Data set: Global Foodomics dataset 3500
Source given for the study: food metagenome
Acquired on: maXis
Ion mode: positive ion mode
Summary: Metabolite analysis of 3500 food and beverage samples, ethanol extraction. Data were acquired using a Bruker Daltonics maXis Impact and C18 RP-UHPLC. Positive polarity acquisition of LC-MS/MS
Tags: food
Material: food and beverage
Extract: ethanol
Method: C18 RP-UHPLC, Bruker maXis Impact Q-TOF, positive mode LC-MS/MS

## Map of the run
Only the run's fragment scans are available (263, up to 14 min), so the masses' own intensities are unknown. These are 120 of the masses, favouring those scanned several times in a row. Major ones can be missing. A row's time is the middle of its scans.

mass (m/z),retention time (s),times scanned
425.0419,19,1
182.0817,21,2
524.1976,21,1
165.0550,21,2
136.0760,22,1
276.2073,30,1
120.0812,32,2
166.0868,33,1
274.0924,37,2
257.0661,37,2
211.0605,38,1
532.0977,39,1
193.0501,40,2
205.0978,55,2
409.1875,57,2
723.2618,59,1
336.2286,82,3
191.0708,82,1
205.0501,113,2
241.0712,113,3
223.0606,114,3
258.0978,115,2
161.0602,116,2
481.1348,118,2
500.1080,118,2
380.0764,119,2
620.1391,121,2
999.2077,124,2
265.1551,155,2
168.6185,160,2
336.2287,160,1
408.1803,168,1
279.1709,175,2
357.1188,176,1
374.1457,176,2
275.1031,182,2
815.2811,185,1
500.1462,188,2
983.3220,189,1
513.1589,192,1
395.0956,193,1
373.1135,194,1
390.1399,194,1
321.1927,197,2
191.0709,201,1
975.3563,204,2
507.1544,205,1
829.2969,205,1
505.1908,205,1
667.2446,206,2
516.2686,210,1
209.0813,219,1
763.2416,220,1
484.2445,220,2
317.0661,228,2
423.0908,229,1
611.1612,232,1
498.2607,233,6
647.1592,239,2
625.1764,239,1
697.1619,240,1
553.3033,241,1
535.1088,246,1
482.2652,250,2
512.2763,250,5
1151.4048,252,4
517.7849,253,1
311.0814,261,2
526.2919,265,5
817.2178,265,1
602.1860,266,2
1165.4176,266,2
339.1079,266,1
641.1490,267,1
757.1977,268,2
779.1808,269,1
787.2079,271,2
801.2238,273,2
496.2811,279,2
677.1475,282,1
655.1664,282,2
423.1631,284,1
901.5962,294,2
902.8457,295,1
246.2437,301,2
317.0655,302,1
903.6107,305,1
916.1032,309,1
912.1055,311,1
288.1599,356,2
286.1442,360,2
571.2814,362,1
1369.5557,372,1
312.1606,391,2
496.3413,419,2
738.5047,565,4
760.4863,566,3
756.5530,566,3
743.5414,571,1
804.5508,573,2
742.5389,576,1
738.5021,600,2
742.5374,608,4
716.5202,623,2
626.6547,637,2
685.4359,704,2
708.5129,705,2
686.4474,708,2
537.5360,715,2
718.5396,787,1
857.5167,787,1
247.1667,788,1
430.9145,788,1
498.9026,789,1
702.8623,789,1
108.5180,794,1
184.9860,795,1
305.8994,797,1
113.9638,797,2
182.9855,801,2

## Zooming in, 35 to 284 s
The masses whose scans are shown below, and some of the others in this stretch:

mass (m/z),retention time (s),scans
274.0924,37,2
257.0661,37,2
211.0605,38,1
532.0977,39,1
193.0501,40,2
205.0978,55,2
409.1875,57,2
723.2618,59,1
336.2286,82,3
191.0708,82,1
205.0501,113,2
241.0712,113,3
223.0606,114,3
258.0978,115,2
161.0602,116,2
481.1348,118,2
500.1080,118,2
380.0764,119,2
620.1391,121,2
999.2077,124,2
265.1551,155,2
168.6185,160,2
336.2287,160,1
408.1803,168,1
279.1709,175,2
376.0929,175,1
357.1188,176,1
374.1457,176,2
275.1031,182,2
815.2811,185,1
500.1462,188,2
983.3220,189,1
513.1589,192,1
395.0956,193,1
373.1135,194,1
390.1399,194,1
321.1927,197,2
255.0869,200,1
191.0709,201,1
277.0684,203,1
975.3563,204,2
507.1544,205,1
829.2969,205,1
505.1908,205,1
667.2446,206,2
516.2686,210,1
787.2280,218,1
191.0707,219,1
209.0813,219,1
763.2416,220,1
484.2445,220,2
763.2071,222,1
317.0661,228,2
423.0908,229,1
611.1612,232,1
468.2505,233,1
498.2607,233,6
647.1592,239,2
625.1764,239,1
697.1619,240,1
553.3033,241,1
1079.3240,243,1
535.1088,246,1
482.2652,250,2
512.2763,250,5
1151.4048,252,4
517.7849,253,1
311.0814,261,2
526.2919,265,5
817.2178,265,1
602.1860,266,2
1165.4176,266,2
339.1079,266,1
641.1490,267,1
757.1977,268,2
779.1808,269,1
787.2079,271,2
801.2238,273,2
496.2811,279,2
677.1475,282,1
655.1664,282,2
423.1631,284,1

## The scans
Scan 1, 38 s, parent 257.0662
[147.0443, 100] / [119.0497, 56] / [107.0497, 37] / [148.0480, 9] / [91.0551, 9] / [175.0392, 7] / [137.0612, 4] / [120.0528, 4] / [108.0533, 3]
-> Likely Piscidic Acid, O=C(O)C(O)C(O)(Cc1ccc(O)cc1)C(=O)O (C11H12O7, [M+H]+). Class: Phenylpropanoic acids.
Structure candidates for C11H12O7 [M+H]+, most likely first: Piscidic Acid, O=C(O)C(O)C(O)(Cc1ccc(O)cc1)C(=O)O (0.72); not listed (0.28)
Peaks: 91.0551: C7H7+ benzyl/tropylium; 107.0497: C7H7O+ hydroxybenzyl; 119.0497: C8H7O+ loss of C3H6O6; 147.0443: C9H7O2+ loss of C2H6O5; 175.0392: C10H7O3+

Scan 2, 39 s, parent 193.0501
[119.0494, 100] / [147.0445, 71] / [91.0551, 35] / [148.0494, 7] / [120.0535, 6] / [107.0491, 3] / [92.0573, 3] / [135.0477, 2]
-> Ion C10H9O4+, likely [M+H]+ of C10H8O4; structure open.
Peaks: 91.0551: C7H7+ loss of C3H2O4; 119.0494: C8H7O+ loss of C2H2O3; 147.0445: C9H7O2+ loss of CH2O2

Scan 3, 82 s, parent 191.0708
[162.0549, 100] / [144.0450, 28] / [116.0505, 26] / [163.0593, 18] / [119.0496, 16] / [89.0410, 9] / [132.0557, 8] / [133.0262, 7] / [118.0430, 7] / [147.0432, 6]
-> Tentative composition C11H11O3+. This ion alone may not settle the call. Some main peaks are unassigned, so the spectrum may be mixed.

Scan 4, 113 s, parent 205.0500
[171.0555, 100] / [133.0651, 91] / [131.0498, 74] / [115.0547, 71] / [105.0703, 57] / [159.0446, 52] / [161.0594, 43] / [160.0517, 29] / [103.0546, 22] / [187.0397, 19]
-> Ion C11H9O4+, likely [M+H]+ of C11H8O4; structure open.
Structure candidates for C11H8O4 [M+H]+, most likely first: 3,5-dihydroxynaphthalene-1-carboxylic acid, O=C(O)c1cc(O)cc2c(O)cccc12 (0.11); not listed (0.89)
Peaks: 103.0546: C8H7+ loss of C3H2O4; 105.0703: C8H9+ loss of C3O4; 115.0547: C9H7+ loss of C2H2O4; 131.0498: C9H7O+ loss of C2H2O3; 133.0651: C9H9O+ loss of C2O3; 159.0446: C10H7O2+ loss of CH2O2; 160.0517: C10H8O2+•; 161.0594: C10H9O2+ loss of CO2; 187.0397: C11H7O3+ loss of H2O

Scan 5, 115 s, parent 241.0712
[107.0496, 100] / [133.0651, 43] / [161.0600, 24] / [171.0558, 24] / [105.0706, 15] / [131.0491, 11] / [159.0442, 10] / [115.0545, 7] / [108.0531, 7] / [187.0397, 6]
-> Tentatively Eucomic acid, O=C(O)CC(O)(Cc1ccc(O)cc1)C(=O)O (C11H12O6, [M+H]+). Class: Phenylpropanoic acids.
Structure candidates for C11H12O6 [M+H]+, most likely first: Eucomic acid, O=C(O)CC(O)(Cc1ccc(O)cc1)C(=O)O (0.61); 2-hydroxy-2-[2-(4-hydroxyphenyl)ethyl]propanedioic acid, O=C(O)C(O)(CCc1ccc(O)cc1)C(=O)O (0.04); O=C(O)C(Cc1ccc(O)c(CO)c1)C(=O)O (0.03); not listed (0.32)
Peaks: 105.0706: C8H9+ loss of C3H4O6; 107.0496: C7H7O+ loss of C4H6O5; 115.0545: C9H7+ loss of C2H6O6; 131.0491: C9H7O+ loss of C2H6O5; 133.0651: C9H9O+ loss of C2H4O5; 159.0442: C10H7O2+; 161.0600: C10H9O2+ loss of CH4O4; 187.0397: C11H7O3+ loss of 3 H2O

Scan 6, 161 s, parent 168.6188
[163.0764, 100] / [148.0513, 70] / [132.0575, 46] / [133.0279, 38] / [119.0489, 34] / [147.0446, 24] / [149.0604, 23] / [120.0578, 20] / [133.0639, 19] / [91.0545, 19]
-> Formula: undetermined. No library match.

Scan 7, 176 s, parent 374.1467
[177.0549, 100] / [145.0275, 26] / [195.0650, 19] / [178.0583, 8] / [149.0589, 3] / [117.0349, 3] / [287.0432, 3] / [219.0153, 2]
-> Tentative composition C16H24NO9+. A better scan would help confirm this.
Structure candidates for C16H20O9 [M+NH4]+, most likely first: COc1ccc(C=CC(=O)O)c(OC2OC(CO)C(O)C(O)C2O)c1 (0.12); not listed (0.88)
Peaks: 177.0549: C10H9O3+ loss of C6H15NO6; 195.0650: C10H11O4+ loss of C6H13NO5

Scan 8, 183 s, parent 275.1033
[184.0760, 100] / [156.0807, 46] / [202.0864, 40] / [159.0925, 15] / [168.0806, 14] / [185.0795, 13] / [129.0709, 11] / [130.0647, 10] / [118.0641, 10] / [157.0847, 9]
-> Tentative formulas, best first: C14H15N2O4+ 0.94. The first would be C14H14N2O4 as [M+H]+. If C14H15N2O4+: fragments: 202.0864 C12H12NO2+, 184.0760 C12H10NO+, 168.0806 C12H10N+, 159.0925 C10H11N2+, 156.0807 C11H10N+, 130.0647 C9H8N+, 129.0709 C10H9+. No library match.

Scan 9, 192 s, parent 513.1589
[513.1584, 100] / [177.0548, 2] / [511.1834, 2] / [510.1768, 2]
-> Composition C21H30NaO13+; not identified further. This ion alone may not settle the call.

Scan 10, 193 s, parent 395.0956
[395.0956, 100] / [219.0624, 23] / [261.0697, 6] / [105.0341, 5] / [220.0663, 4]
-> [M+Na]+ of C16H20O10; a weak lead is O=C(OCC(O)COC1OC(C(=O)O)C(O)C(O)C1O)c1ccccc1 or something close to it. Class: Organooxygen compounds.
Structure candidates for C16H20O10 [M+Na]+, most likely first: O=C(OCC(O)COC1OC(C(=O)O)C(O)C(O)C1O)c1ccccc1 (0.34); not listed (0.66)
Peaks: 105.0341: C7H5O+; 219.0624: C10H12NaO4+ loss of C6H8O6; 395.0956: C16H20NaO10+ precursor

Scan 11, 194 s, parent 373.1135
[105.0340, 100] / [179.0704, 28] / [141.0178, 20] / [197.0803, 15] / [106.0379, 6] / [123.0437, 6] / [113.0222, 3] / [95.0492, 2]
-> Elutes with scan 10, and together they fit one molecule, C16H20O10, as [M+Na]+ there and [M+H]+ here. From this scan alone: [M+H]+, C16H20O10, O=C(OCC(O)COC1OC(C(=O)O)C(O)C(O)C1O)c1ccccc1, 6-(3-benzoyloxy-2-hydroxypropoxy)-3,4,5-trihydroxyoxane-2-carboxylic acid [level 2] No standard was run, so an isomer is possible. Belongs to Organic oxygen compounds / Organooxygen compounds.
Peaks: 95.0492: C6H7O+; 105.0340: C7H5O+; 123.0437: C7H7O2+; 141.0178: C6H5O4+; 179.0704: C10H11O3+ loss of C6H10O7; 197.0803: C10H13O4+ loss of C6H8O6

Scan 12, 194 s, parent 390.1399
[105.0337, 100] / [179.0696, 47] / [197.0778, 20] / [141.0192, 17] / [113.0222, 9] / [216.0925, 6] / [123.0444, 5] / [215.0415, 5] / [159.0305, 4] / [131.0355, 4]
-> Comes out with scan 11, and the two masses fit one molecule, C16H20O10, as [M+H]+ there and [M+NH4]+ here. From this scan alone: Likely O=C(OCC(O)COC1OC(C(=O)O)C(O)C(O)C1O)c1ccccc1 or a close isomer (C16H20O10, [M+NH4]+). A better scan would help confirm this.
Structure candidates for C16H20O10 [M+NH4]+, most likely first: O=C(OCC(O)COC1OC(C(=O)O)C(O)C(O)C1O)c1ccccc1 (0.34); not listed (0.66)
Peaks: 105.0337: C7H5O+; 123.0444: C7H7O2+; 141.0192: C6H5O4+; 179.0696: C10H11O3+

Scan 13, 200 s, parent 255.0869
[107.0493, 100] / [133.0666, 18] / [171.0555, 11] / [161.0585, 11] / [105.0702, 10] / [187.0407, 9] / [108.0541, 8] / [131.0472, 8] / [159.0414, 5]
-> Ion C12H15O6+, likely [M+H]+ of C12H14O6; structure open.
Peaks: 105.0702: C8H9+ loss of C4H6O6; 107.0493: C7H7O+ loss of C5H8O5

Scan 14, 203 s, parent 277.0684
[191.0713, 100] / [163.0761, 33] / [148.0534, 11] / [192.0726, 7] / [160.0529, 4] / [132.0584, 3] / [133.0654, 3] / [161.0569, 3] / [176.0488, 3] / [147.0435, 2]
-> Comes out with scan 13, and together they fit one molecule, C12H14O6, as [M+H]+ there and [M+Na]+ here. That would make the ion C12H14NaO6+.
Peaks: 163.0761: C10H11O2+ loss of C2H3NaO4; 191.0713: C11H11O3+ loss of CH3NaO3

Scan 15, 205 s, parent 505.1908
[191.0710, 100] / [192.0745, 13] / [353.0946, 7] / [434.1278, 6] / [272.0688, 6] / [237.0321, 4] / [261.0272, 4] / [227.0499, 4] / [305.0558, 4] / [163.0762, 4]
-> Tentative composition C22H33O13+. A better scan would help confirm this.
Peaks: 191.0710: C11H11O3+

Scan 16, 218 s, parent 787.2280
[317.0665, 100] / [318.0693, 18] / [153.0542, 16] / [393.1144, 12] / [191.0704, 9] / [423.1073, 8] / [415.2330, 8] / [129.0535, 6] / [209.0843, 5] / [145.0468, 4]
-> Tentative composition C34H43O21+. A better scan would help confirm this.
Structure candidates, most likely first: COc1cc(-c2oc3cc(OC4OC(COC5OC(C)C(O)C(O)C5O)C(O)C(O)C4O)cc(O)c3c(=O)c2OC2OC(CO)C(O)C(O)C2O)ccc1O as [M+H]+ (0.08); COc1cc(-c2oc3cc(OC4OC(CO)C(O)C(O)C4O)cc(O)c3c(=O)c2OC2OC(COC3OC(C)C(O)C(O)C3O)C(O)C(O)C2O)ccc1O as [M+H]+ (0.06); COc1ccc(-c2oc3cc(OC4OC(CO)C(O)C(O)C4O)cc(O)c3c(=O)c2OC2OC(COC3OC(C)C(O)C(O)C3O)C(O)C(O)C2O)cc1O as [M+H]+ (0.05); COc1cc(-c2[o+]c3cc(O)cc(OC4OC(CO)C(O)C(O)C4O)c3cc2OC2OC(COC3OC(C)C(O)C(O)C3O)C(O)C(O)C2O)cc(O)c1O as [M]+ (0.05); not listed (0.76)
Peaks: 153.0542: C8H9O3+; 191.0704: C11H11O3+; 317.0665: C16H13O7+; 415.2330: C21H35O8+; 423.1073: C23H19O8+

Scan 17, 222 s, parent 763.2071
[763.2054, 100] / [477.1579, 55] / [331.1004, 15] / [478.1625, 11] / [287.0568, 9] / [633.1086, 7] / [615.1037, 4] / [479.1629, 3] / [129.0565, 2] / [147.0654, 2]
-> [M+Na]+ of C33H40O19. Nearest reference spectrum Clitorin, C1(O)C(OC2C(Oc3c(-c4ccc(O)cc4)oc4cc(O)cc(O)c4c3=O)OC(COC3OC(C)C(O)C(O)C3O)C(O)C2O)OC(C)C(O)C1O; the fit is partial, so an isomer is as likely. Compound class: Phenylpropanoids and polyketides / Flavonoids.
Peaks: 147.0654: C6H11O4+; 331.1004: C12H20NaO9+; 477.1579: C18H30NaO13+; 633.1086: C26H26NaO17+ loss of C7H14O2; 763.2054: C33H40NaO19+ precursor

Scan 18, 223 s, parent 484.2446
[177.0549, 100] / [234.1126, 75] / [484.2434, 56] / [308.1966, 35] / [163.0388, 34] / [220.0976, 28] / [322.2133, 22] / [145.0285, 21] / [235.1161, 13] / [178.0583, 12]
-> Level 3: C26H33N3O6 | [M+H]+ | Caffeoyl,feruloyl-spermidine or isomer | C(=O)(C=Cc1ccc(O)c(OC)c1)NCCCCNCCCNC(=O)C=Cc1ccc(O)c(O)c1. Belongs to Phenylpropanoids and polyketides > Cinnamic acids and derivatives.
Peaks: 163.0388: C9H7O3+; 177.0549: C10H9O3+; 220.0976: C12H14NO3+; 308.1966: C16H26N3O3+ loss of C10H8O3; 322.2133: C17H28N3O3+ loss of C9H6O3; 484.2434: C26H34N3O6+ precursor

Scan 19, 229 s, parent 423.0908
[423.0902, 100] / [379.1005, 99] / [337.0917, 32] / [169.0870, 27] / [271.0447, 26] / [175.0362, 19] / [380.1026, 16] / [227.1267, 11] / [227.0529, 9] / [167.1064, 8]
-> Ion C17H20NaO11+, likely [M+Na]+ of C17H20O11; structure open. Class: Organooxygen compounds.
Structure candidates for C17H20O11 [M+Na]+, most likely first: COC(=O)c1ccccc1OC1OC(COC(=O)CC(=O)O)C(O)C(O)C1O (in silico) (0.21); not listed (0.79)
Peaks: 167.1064: C10H15O2+; 169.0870: C9H13O3+; 175.0362: C8H8NaO3+; 227.0529: C8H12NaO6+ loss of C9H8O5; 271.0447: C11H11O8+ loss of C6H9NaO3; 337.0917: C16H17O8+ loss of CH3NaO3; 379.1005: C16H20NaO9+ loss of CO2; 423.0902: C17H20NaO11+ precursor

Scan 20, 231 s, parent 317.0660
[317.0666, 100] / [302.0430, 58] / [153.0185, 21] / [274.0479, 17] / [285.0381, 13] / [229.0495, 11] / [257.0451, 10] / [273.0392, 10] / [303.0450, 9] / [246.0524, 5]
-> Composition C16H13O7+; not identified further. Class: Flavonoids.
Peaks: 153.0185: C7H5O4+ loss of C9H8O3; 229.0495: C13H9O4+ loss of C3H4O3; 257.0451: C14H9O5+ loss of C2H4O2; 273.0392: C14H9O6+ loss of C2H4O; 274.0479: C14H10O6+•; 302.0430: C15H10O7+•; 317.0666: C16H13O7+ precursor

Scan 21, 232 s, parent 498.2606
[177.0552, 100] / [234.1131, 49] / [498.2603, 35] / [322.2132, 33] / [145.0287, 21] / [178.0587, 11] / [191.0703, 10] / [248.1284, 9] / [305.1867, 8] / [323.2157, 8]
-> [M+H]+, C27H35N3O6, COc1cc(C=CC(=O)NCCCCNCCCNC(=O)C=Cc2ccc(O)c(OC)c2)ccc1O, Di-feruloyl-spermidine [level 2]. (Benzenoids / Phenols).
Peaks: 145.0287: C9H5O2+; 177.0552: C10H9O3+ feruloyl acylium; 234.1131: C13H16NO3+ (piece *CCCNC(=O)C=Cc1ccc(O)c(OC)c1); 305.1867: C17H25N2O3+ loss of C10H11NO3; 322.2132: C17H28N3O3+ loss of C10H8O3; 498.2603: C27H36N3O6+ precursor

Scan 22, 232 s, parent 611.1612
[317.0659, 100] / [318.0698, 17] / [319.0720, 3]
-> Composition C27H31O16+; not identified further. Class: Flavonoids.
Peaks: 317.0659: C16H13O7+

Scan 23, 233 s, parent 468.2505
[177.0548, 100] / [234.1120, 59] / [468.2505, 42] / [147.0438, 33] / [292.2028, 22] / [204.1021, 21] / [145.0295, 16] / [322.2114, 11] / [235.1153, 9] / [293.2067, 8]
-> [M+H]+ of C26H33N3O5; a weak lead is COc1cc(C=CC(=O)NCCCCNCCCNC(=O)C=Cc2ccc(O)cc2)ccc1O or something close to it.
Structure candidates for C26H33N3O5 [M+H]+, most likely first: COc1cc(C=CC(=O)NCCCCNCCCNC(=O)C=Cc2ccc(O)cc2)ccc1O (0.04); COc1cc(C=CC(=O)NCCCN(CCCCN)C(=O)C=Cc2ccc(O)cc2)ccc1O (0.04); COc1cc(C=CC(=O)NCCCNCCCCNC(=O)C=Cc2ccc(O)cc2)ccc1O (0.03); COc1cc(C=CC(=O)N(CCCCN)CCCNC(=O)C=Cc2ccc(O)cc2)ccc1O (0.03); not listed (0.86)
Peaks: 145.0295: C9H5O2+; 147.0438: C9H7O2+; 177.0548: C10H9O3+; 204.1021: C12H14NO2+; 234.1120: C13H16NO3+; 292.2028: C16H26N3O2+ loss of C10H8O3; 468.2505: C26H34N3O5+ precursor

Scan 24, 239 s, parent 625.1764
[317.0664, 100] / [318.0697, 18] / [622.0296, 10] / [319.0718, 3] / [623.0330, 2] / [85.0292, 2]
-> [M+H]+, C28H32O16, COc1cc(-c2oc3cc(O)cc(O)c3c(=O)c2OC2OC(COC3OC(C)C(O)C(O)C3O)C(O)C(O)C2O)ccc1O, isorhamnetin-3-O-rutinoside [level 2] The spectrum does not separate it from Isorhamnetin 3-O-neohesperidoside (COc1cc(-c2oc3cc(O)cc(O)c3c(=O)c2OC2OC(CO)C(O)C(O)C2OC2OC(C)C(O)C(O)C2O)ccc1O). (Phenylpropanoids and polyketides > Flavonoids).
Peaks: 85.0292: C4H5O2+; 317.0664: C16H13O7+

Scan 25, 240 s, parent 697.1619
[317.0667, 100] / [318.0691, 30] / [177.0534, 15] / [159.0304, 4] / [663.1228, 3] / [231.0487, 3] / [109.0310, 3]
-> Tentative composition C30H33O19+. Class: Flavonoids.
Peaks: 317.0667: C16H13O7+

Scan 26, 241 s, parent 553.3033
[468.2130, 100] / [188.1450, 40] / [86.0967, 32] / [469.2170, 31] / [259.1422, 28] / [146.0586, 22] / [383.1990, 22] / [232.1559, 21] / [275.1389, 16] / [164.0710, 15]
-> Ion C30H41N4O6+, likely [M+H]+ of C30H40N4O6; structure open.
Peaks: 86.0967: C5H12N+; 146.0586: C7H6N4+•; 164.0710: C9H10NO2+; 275.1389: C15H19N2O3+; 468.2130: C25H30N3O6+ loss of C5H11N

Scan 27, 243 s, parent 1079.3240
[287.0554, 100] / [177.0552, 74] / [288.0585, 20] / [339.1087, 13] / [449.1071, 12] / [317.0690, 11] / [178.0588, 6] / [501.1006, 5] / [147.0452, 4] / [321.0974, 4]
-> Ion C49H59O27+, likely [M+H]+ of C49H58O27; structure open. Class: Flavonoids.
Structure candidates for C49H58O27 [M+H]+, most likely first: COc1cc(C=CC(=O)OCC2OC(Oc3cc(O)c4c(=O)c(OC5OC(COC6OC(C)C(O)C(O)C6O)C(O)C(O)C5OC5OC(C)C(O)C(O)C5O)c(-c5ccc(O)cc5)oc4c3)C(O)C(O)C2O)ccc1O (in silico) (0.10); COc1cc(C=CC(=O)OCC2OC(OC3C(Oc4c(-c5ccc(O)cc5)oc5cc(OC6OC(C)C(O)C(O)C6O)cc(O)c5c4=O)OC(COC4OC(C)C(O)C(O)C4O)C(O)C3O)C(O)C(O)C2O)ccc1O (in silico) (0.04); COc1cc(C=CC(=O)OCC2OC(Oc3cc(O)c4c(=O)c(OC5OC(COC6OC(C)C(O)C(O)C6O)C(O)C(O)C5O)c(-c5ccc(O)cc5)oc4c3)C(OC3OC(C)C(O)C(O)C3O)C(O)C2O)ccc1O (in silico) (0.03); not listed (0.83)
Peaks: 147.0452: C9H7O2+; 177.0552: C10H9O3+; 287.0554: C15H11O6+; 321.0974: C16H17O7+; 339.1087: C16H19O8+

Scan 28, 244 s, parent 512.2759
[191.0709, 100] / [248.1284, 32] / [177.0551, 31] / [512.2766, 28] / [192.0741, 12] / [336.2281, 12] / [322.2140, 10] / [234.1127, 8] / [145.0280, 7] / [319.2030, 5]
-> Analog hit: Di-feruloyl-spermidine | COc1cc(C=CC(=O)NCCCCNCCCNC(=O)C=Cc2ccc(O)c(OC)c2)ccc1O | [M+H]+ | delta +14.0157 | +CH2. 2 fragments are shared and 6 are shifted. That gives C28H37N3O6 ([M+H]+). The formula is firmer than the structure.
Peaks: 145.0280: C9H5O2+; 177.0551: C10H9O3+; 191.0709: C11H11O3+; 234.1127: C13H16NO3+; 248.1284: C14H18NO3+; 319.2030: C18H27N2O3+ loss of C10H11NO3; 322.2140: C17H28N3O3+ loss of C11H10O3; 336.2281: C18H30N3O3+ loss of C10H8O3; 512.2766: C28H38N3O6+ precursor

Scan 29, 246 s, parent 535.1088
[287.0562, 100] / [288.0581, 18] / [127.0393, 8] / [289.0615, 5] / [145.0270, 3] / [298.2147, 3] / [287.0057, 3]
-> Composition C24H23O14+; not identified further. Class: Flavonoids.
Peaks: 127.0393: C6H7O3+; 287.0562: C15H11O6+

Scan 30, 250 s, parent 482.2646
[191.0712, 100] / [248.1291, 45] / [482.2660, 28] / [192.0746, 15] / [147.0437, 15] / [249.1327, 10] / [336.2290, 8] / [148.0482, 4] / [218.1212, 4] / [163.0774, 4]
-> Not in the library, but it fragments like Dicoumaroyl Spermidine (O=C(C=Cc1ccc(O)cc1)NCCCCNCCCNC(=O)C=Cc1ccc(O)cc1) offset by +44.0262 = +C2H4O. 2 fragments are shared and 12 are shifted. So [M+H]+ of C27H35N3O5. The formula is firmer than the structure.
Peaks: 147.0437: C9H7O2+; 191.0712: C11H11O3+; 248.1291: C14H18NO3+; 336.2290: C18H30N3O3+ loss of C9H6O2; 482.2660: C27H36N3O5+ precursor

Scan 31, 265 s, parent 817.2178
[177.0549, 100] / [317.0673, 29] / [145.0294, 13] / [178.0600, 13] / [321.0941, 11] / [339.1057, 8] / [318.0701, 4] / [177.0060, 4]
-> [M+H]+ of C38H40O20; a weak lead is COc1cc(C=CC(=O)OCC2OC(OC3C(Oc4c(-c5ccc(O)c(OC)c5)oc5cc(O)cc(O)c5c4=O)OC(CO)C(O)C3O)C(O)C(O)C2O)ccc1O or something close to it. Class: Flavonoids.
Structure candidates for C38H40O20 [M+H]+, most likely first: COc1cc(C=CC(=O)OCC2OC(OC3C(Oc4c(-c5ccc(O)c(OC)c5)oc5cc(O)cc(O)c5c4=O)OC(CO)C(O)C3O)C(O)C(O)C2O)ccc1O (0.17); COc1cc(C=CC(=O)OCC2OC(Oc3c(-c4ccc(O)c(OC)c4)oc4cc(O)cc(O)c4c3=O)C(OC3OC(CO)C(O)C(O)C3O)C(O)C2O)ccc1O (in silico) (0.03); COc1cc(C=CC(=O)OCC2OC(Oc3c(-c4ccc(O)c(OC)c4)oc4cc(OC5OC(CO)C(O)C(O)C5O)cc(O)c4c3=O)C(O)C(O)C2O)ccc1O (in silico) (0.03); not listed (0.77)
Peaks: 145.0294: C9H5O2+; 177.0549: C10H9O3+

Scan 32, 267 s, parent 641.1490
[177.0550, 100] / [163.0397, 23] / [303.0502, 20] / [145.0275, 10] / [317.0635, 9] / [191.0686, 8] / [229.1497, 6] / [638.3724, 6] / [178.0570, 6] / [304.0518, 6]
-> Ion C31H29O15+, likely [M+H]+ of C31H28O15; structure open. Class: Flavonoids.
Structure candidates for C31H28O15 [M+H]+, most likely first: Quercetin-3-O-(6"-feruloyl)-.beta.-galactopyranoside, COc1cc(C=CC(=O)OCC2OC(Oc3c(-c4ccc(O)c(O)c4)oc4cc(O)cc(O)c4c3=O)C(O)C(O)C2O)ccc1O (0.24); COc1ccc(C=CC(=O)OCC2OC(Oc3c(-c4ccc(O)c(O)c4)oc4cc(O)cc(O)c4c3=O)C(O)C(O)C2O)cc1O (in silico) (0.17); not listed (0.59)
Peaks: 163.0397: C9H7O3+; 177.0550: C10H9O3+; 303.0502: C15H11O7+

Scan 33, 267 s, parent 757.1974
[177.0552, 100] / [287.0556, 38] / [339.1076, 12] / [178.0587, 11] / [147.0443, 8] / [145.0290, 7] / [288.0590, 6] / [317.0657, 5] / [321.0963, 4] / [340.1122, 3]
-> Composition C36H37O18+; not identified further. Class: Flavonoids.
Peaks: 145.0290: C9H5O2+; 147.0443: C9H7O2+; 177.0552: C10H9O3+; 287.0556: C15H11O6+; 317.0657: C16H13O7+; 339.1076: C16H19O8+

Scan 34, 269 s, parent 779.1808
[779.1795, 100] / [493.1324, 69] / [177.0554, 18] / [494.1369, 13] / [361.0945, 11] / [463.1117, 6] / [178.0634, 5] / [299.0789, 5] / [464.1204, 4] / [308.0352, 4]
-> Ion C36H36NaO18+, likely [M+Na]+ of C36H36O18; structure open. Class: Flavonoids.
Peaks: 177.0554: C10H9O3+; 493.1324: C21H26NaO12+; 779.1795: C36H36NaO18+ precursor

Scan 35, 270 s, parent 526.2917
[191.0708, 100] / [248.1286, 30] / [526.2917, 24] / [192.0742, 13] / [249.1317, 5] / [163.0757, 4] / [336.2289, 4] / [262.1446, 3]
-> Ion C29H40N3O6+, likely [M+H]+ of C29H39N3O6; structure open.
Structure candidates for C29H39N3O6 [M+H]+, most likely first: COc1ccc(C=CC(=O)NCCCCNCCCNC(=O)C=Cc2ccc(OC)c(OC)c2)cc1OC (in silico) (0.21); not listed (0.79)
Peaks: 191.0708: C11H11O3+; 248.1286: C14H18NO3+; 526.2917: C29H40N3O6+ precursor

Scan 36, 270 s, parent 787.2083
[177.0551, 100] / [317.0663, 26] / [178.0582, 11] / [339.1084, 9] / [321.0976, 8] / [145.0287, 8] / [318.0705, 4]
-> Composition C37H39O19+; not identified further. Class: Flavonoids.
Peaks: 145.0287: C9H5O2+; 177.0551: C10H9O3+; 317.0663: C16H13O7+; 321.0976: C16H17O7+; 339.1084: C16H19O8+

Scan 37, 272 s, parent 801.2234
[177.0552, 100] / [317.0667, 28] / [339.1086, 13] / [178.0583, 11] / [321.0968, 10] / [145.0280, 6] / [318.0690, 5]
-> [M+H]+ of C38H40O19; a weak lead is COc1cc(C=CC(=O)OCC2OC(Oc3c(-c4ccc(O)c(OC)c4)oc4cc(O)cc(O)c4c3=O)C(OC3OC(C)C(O)C(O)C3O)C(O)C2O)ccc1O or something close to it. Class: Flavonoids.
Peaks: 145.0280: C9H5O2+; 177.0552: C10H9O3+; 317.0667: C16H13O7+; 321.0968: C16H17O7+; 339.1086: C16H19O8+

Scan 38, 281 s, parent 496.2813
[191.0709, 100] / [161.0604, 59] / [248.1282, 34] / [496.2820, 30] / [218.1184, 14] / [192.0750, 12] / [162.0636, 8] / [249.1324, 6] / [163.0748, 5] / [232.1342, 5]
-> Composition C28H38N3O5+; not identified further.
Peaks: 161.0604: C10H9O2+; 163.0748: C10H11O2+; 191.0709: C11H11O3+; 218.1184: C13H16NO2+; 232.1342: C14H18NO2+; 248.1282: C14H18NO3+; 496.2820: C28H38N3O5+ precursor

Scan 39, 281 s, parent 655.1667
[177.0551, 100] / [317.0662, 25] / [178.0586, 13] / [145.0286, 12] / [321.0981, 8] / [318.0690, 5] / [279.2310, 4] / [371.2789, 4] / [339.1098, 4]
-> [M+H]+ of C32H30O15; a weak lead is isorhamnetin 3-O-(6"-O-feruloyl)-glucoside, COc1cc(C=CC(=O)OCC2OC(Oc3c(-c4ccc(O)c(OC)c4)oc4cc(O)cc(O)c4c3=O)C(O)C(O)C2O)ccc1O or something close to it. Class: Flavonoids.
Structure candidates for C32H30O15 [M+H]+, most likely first: isorhamnetin 3-O-(6"-O-feruloyl)-glucoside, COc1cc(C=CC(=O)OCC2OC(Oc3c(-c4ccc(O)c(OC)c4)oc4cc(O)cc(O)c4c3=O)C(O)C(O)C2O)ccc1O (0.39); COc1cc(O)c2c(=O)c(OC3OC(COC(=O)C=Cc4ccc(O)c(OC)c4)C(O)C(O)C3O)c(-c3ccc(O)c(O)c3)oc2c1 (in silico) (0.04); not listed (0.57)
Peaks: 145.0286: C9H5O2+; 177.0551: C10H9O3+; 317.0662: C16H13O7+; 321.0981: C16H17O7+

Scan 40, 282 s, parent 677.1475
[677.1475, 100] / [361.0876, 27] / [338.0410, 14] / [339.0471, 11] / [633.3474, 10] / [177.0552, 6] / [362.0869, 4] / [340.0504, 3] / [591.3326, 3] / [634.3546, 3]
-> Comes out with scan 39, and together they fit one molecule, C32H30O15, as [M+H]+ there and [M+Na]+ here. [M+Na]+ of C32H30O15; a weak lead is isorhamnetin 3-O-(6"-O-feruloyl)-glucoside, COc1cc(C=CC(=O)OCC2OC(Oc3c(-c4ccc(O)c(OC)c4)oc4cc(O)cc(O)c4c3=O)C(O)C(O)C2O)ccc1O or something close to it. Class: Flavonoids. This ion alone may not settle the call.
Peaks: 177.0552: C10H9O3+; 338.0410: C16H11NaO7+•; 339.0471: C16H12NaO7+; 361.0876: C25H13O3+; 677.1475: C32H30NaO15+ precursor

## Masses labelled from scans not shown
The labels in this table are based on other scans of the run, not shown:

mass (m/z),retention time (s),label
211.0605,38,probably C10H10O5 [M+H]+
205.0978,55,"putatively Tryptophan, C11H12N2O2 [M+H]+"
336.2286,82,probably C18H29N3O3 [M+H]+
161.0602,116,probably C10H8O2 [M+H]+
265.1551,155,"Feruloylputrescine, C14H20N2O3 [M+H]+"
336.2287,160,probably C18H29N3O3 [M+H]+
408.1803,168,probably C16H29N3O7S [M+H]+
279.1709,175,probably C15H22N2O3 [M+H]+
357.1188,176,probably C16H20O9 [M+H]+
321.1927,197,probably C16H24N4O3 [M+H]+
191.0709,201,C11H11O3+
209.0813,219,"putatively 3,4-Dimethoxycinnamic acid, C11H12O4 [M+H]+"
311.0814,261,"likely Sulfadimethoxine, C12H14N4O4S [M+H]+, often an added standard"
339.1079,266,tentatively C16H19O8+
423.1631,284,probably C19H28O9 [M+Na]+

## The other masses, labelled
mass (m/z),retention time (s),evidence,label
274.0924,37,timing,probably [M+NH4]+ of the molecule that gives 257.0661 (likely Piscidic Acid)
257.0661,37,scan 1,"likely Piscidic Acid, C11H12O7 [M+H]+"
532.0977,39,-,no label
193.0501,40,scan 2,probably C10H8O4 [M+H]+
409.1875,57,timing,probably [2M+H]+ of the molecule that gives 205.0978 (putatively Tryptophan)
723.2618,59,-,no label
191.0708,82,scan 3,tentatively C11H11O3+ (the spectrum may be mixed)
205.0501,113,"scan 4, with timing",probably [M+H-2H2O]+ of the molecule that gives 241.0712 (tentatively Eucomic acid)
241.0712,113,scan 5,"tentatively Eucomic acid, C11H12O6 [M+H]+"
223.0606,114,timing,probably [M+H-H2O]+ of the molecule that gives 241.0712 (tentatively Eucomic acid)
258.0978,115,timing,probably [M+NH4]+ of the molecule that gives 241.0712 (tentatively Eucomic acid)
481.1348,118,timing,probably [2M+H]+ of the molecule that gives 241.0712 (tentatively Eucomic acid)
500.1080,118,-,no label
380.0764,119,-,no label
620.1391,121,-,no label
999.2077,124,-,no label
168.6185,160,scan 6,no label
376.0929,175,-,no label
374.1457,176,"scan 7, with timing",probably [M+NH4]+ of the molecule that gives 357.1188 (C16H20O9)
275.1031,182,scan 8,no label
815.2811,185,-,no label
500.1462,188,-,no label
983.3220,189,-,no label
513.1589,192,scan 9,probably C21H30NaO13+
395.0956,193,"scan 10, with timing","tentatively O=C(OCC(O)COC1OC(C(=O)O)C(O)C(O)C1O)c1ccccc1 or an isomer, C16H20O10 [M+Na]+, though it may just be [M+Na]+ of the molecule that gives 373.1135 (C16H20O10)"
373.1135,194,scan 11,"putatively 6-(3-benzoyloxy-2-hydroxypropoxy)-3,4,5-trihydroxyoxane-2-carboxylic acid or an isomer, C16H20O10 [M+H]+"
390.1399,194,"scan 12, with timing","likely O=C(OCC(O)COC1OC(C(=O)O)C(O)C(O)C1O)c1ccccc1 or an isomer, C16H20O10 [M+NH4]+, though it may just be [M+NH4]+ of the molecule that gives 373.1135 (C16H20O10)"
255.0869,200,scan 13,probably C12H14O6 [M+H]+
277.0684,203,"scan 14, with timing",probably [M+Na]+ of the molecule that gives 255.0869 (C12H14O6)
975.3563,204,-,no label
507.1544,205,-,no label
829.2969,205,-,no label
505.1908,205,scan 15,tentatively C22H33O13+
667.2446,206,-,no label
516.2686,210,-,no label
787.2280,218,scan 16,tentatively C34H43O21+
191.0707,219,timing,"probably [M+H-H2O]+ of the molecule that gives 209.0813 (putatively 3,4-Dimethoxycinnamic acid)"
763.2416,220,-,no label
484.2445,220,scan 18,"tentatively Caffeoyl,feruloyl-spermidine or an isomer, C26H33N3O6 [M+H]+"
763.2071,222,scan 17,"tentatively Clitorin or an isomer, C33H40O19 [M+Na]+"
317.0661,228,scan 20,C16H13O7+
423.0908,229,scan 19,probably C17H20O11 [M+Na]+
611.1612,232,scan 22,C27H31O16+
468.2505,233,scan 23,"tentatively COc1cc(C=CC(=O)NCCCCNCCCNC(=O)C=Cc2ccc(O)cc2)ccc1O or an isomer, C26H33N3O5 [M+H]+"
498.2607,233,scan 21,"putatively Di-feruloyl-spermidine, C27H35N3O6 [M+H]+"
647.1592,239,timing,probably [M+Na]+ of the molecule that gives 625.1764 (putatively isorhamnetin-3-O-rutinoside or an isomer)
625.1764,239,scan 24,"putatively isorhamnetin-3-O-rutinoside or an isomer, C28H32O16 [M+H]+"
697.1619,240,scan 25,tentatively C30H33O19+
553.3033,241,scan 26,probably C30H40N4O6 [M+H]+
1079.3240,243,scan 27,probably C49H58O27 [M+H]+
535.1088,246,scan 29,C24H23O14+
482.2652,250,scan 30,probably C27H35N3O5 [M+H]+
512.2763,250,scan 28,probably C28H37N3O6 [M+H]+
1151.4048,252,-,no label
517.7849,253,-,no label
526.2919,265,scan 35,probably C29H39N3O6 [M+H]+
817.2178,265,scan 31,"tentatively COc1cc(C=CC(=O)OCC2OC(OC3C(Oc4c(-c5ccc(O)c(OC)c5)oc5cc(O)cc(O)c5c4=O)OC(CO)C(O)C3O)C(O)C(O)C2O)ccc1O or an isomer, C38H40O20 [M+H]+"
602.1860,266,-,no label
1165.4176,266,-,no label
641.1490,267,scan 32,probably C31H28O15 [M+H]+
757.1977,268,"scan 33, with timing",probably [M+H]+ of the molecule that gives 779.1808 (C36H36O18)
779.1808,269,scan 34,probably C36H36O18 [M+Na]+
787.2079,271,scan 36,C37H39O19+
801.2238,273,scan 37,"tentatively COc1cc(C=CC(=O)OCC2OC(Oc3c(-c4ccc(O)c(OC)c4)oc4cc(O)cc(O)c4c3=O)C(OC3OC(C)C(O)C(O)C3O)C(O)C2O)ccc1O or an isomer, C38H40O19 [M+H]+"
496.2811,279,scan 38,C28H38N3O5+
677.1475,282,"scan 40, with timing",probably [M+Na]+ of the molecule that gives 655.1664 (tentatively isorhamnetin 3-O-(6"-O-feruloyl)-glucoside or an isomer)
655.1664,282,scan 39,"tentatively isorhamnetin 3-O-(6""-O-feruloyl)-glucoside or an isomer, C32H30O15 [M+H]+"

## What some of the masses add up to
- At 37 s, 2 masses probably come from one molecule, likely Piscidic Acid (C11H12O7): 257.0661 [M+H]+ and 274.0924 [M+NH4]+.
- At 55 s, 2 masses probably come from one molecule, putatively Tryptophan (C11H12N2O2): 205.0978 [M+H]+ and 409.1875 [2M+H]+.
- At 113 s, 5 masses probably come from one molecule, tentatively Eucomic acid (C11H12O6): 241.0712 [M+H]+, 258.0978 [M+NH4]+, 223.0606 [M+H-H2O]+, 205.0501 [M+H-2H2O]+ and 481.1348 [2M+H]+.
- At 176 s, 2 masses probably come from one molecule, C16H20O9: 357.1188 [M+H]+ and 374.1457 [M+NH4]+.
- At 200 s, 2 masses probably come from one molecule, C12H14O6: 255.0869 [M+H]+ and 277.0684 [M+Na]+.
- At 219 s, 2 masses probably come from one molecule, putatively 3,4-Dimethoxycinnamic acid (C11H12O4): 209.0813 [M+H]+ and 191.0707 [M+H-H2O]+.
- At 239 s, 2 masses probably come from one molecule, putatively isorhamnetin-3-O-rutinoside or an isomer (C28H32O16): 625.1764 [M+H]+ and 647.1592 [M+Na]+.
- At 269 s, 2 masses probably come from one molecule, C36H36O18: 779.1808 [M+Na]+ and 757.1977 [M+H]+.
- At 282 s, 2 masses probably come from one molecule, tentatively isorhamnetin 3-O-(6"-O-feruloyl)-glucoside or an isomer (C32H30O15): 655.1664 [M+H]+ and 677.1475 [M+Na]+.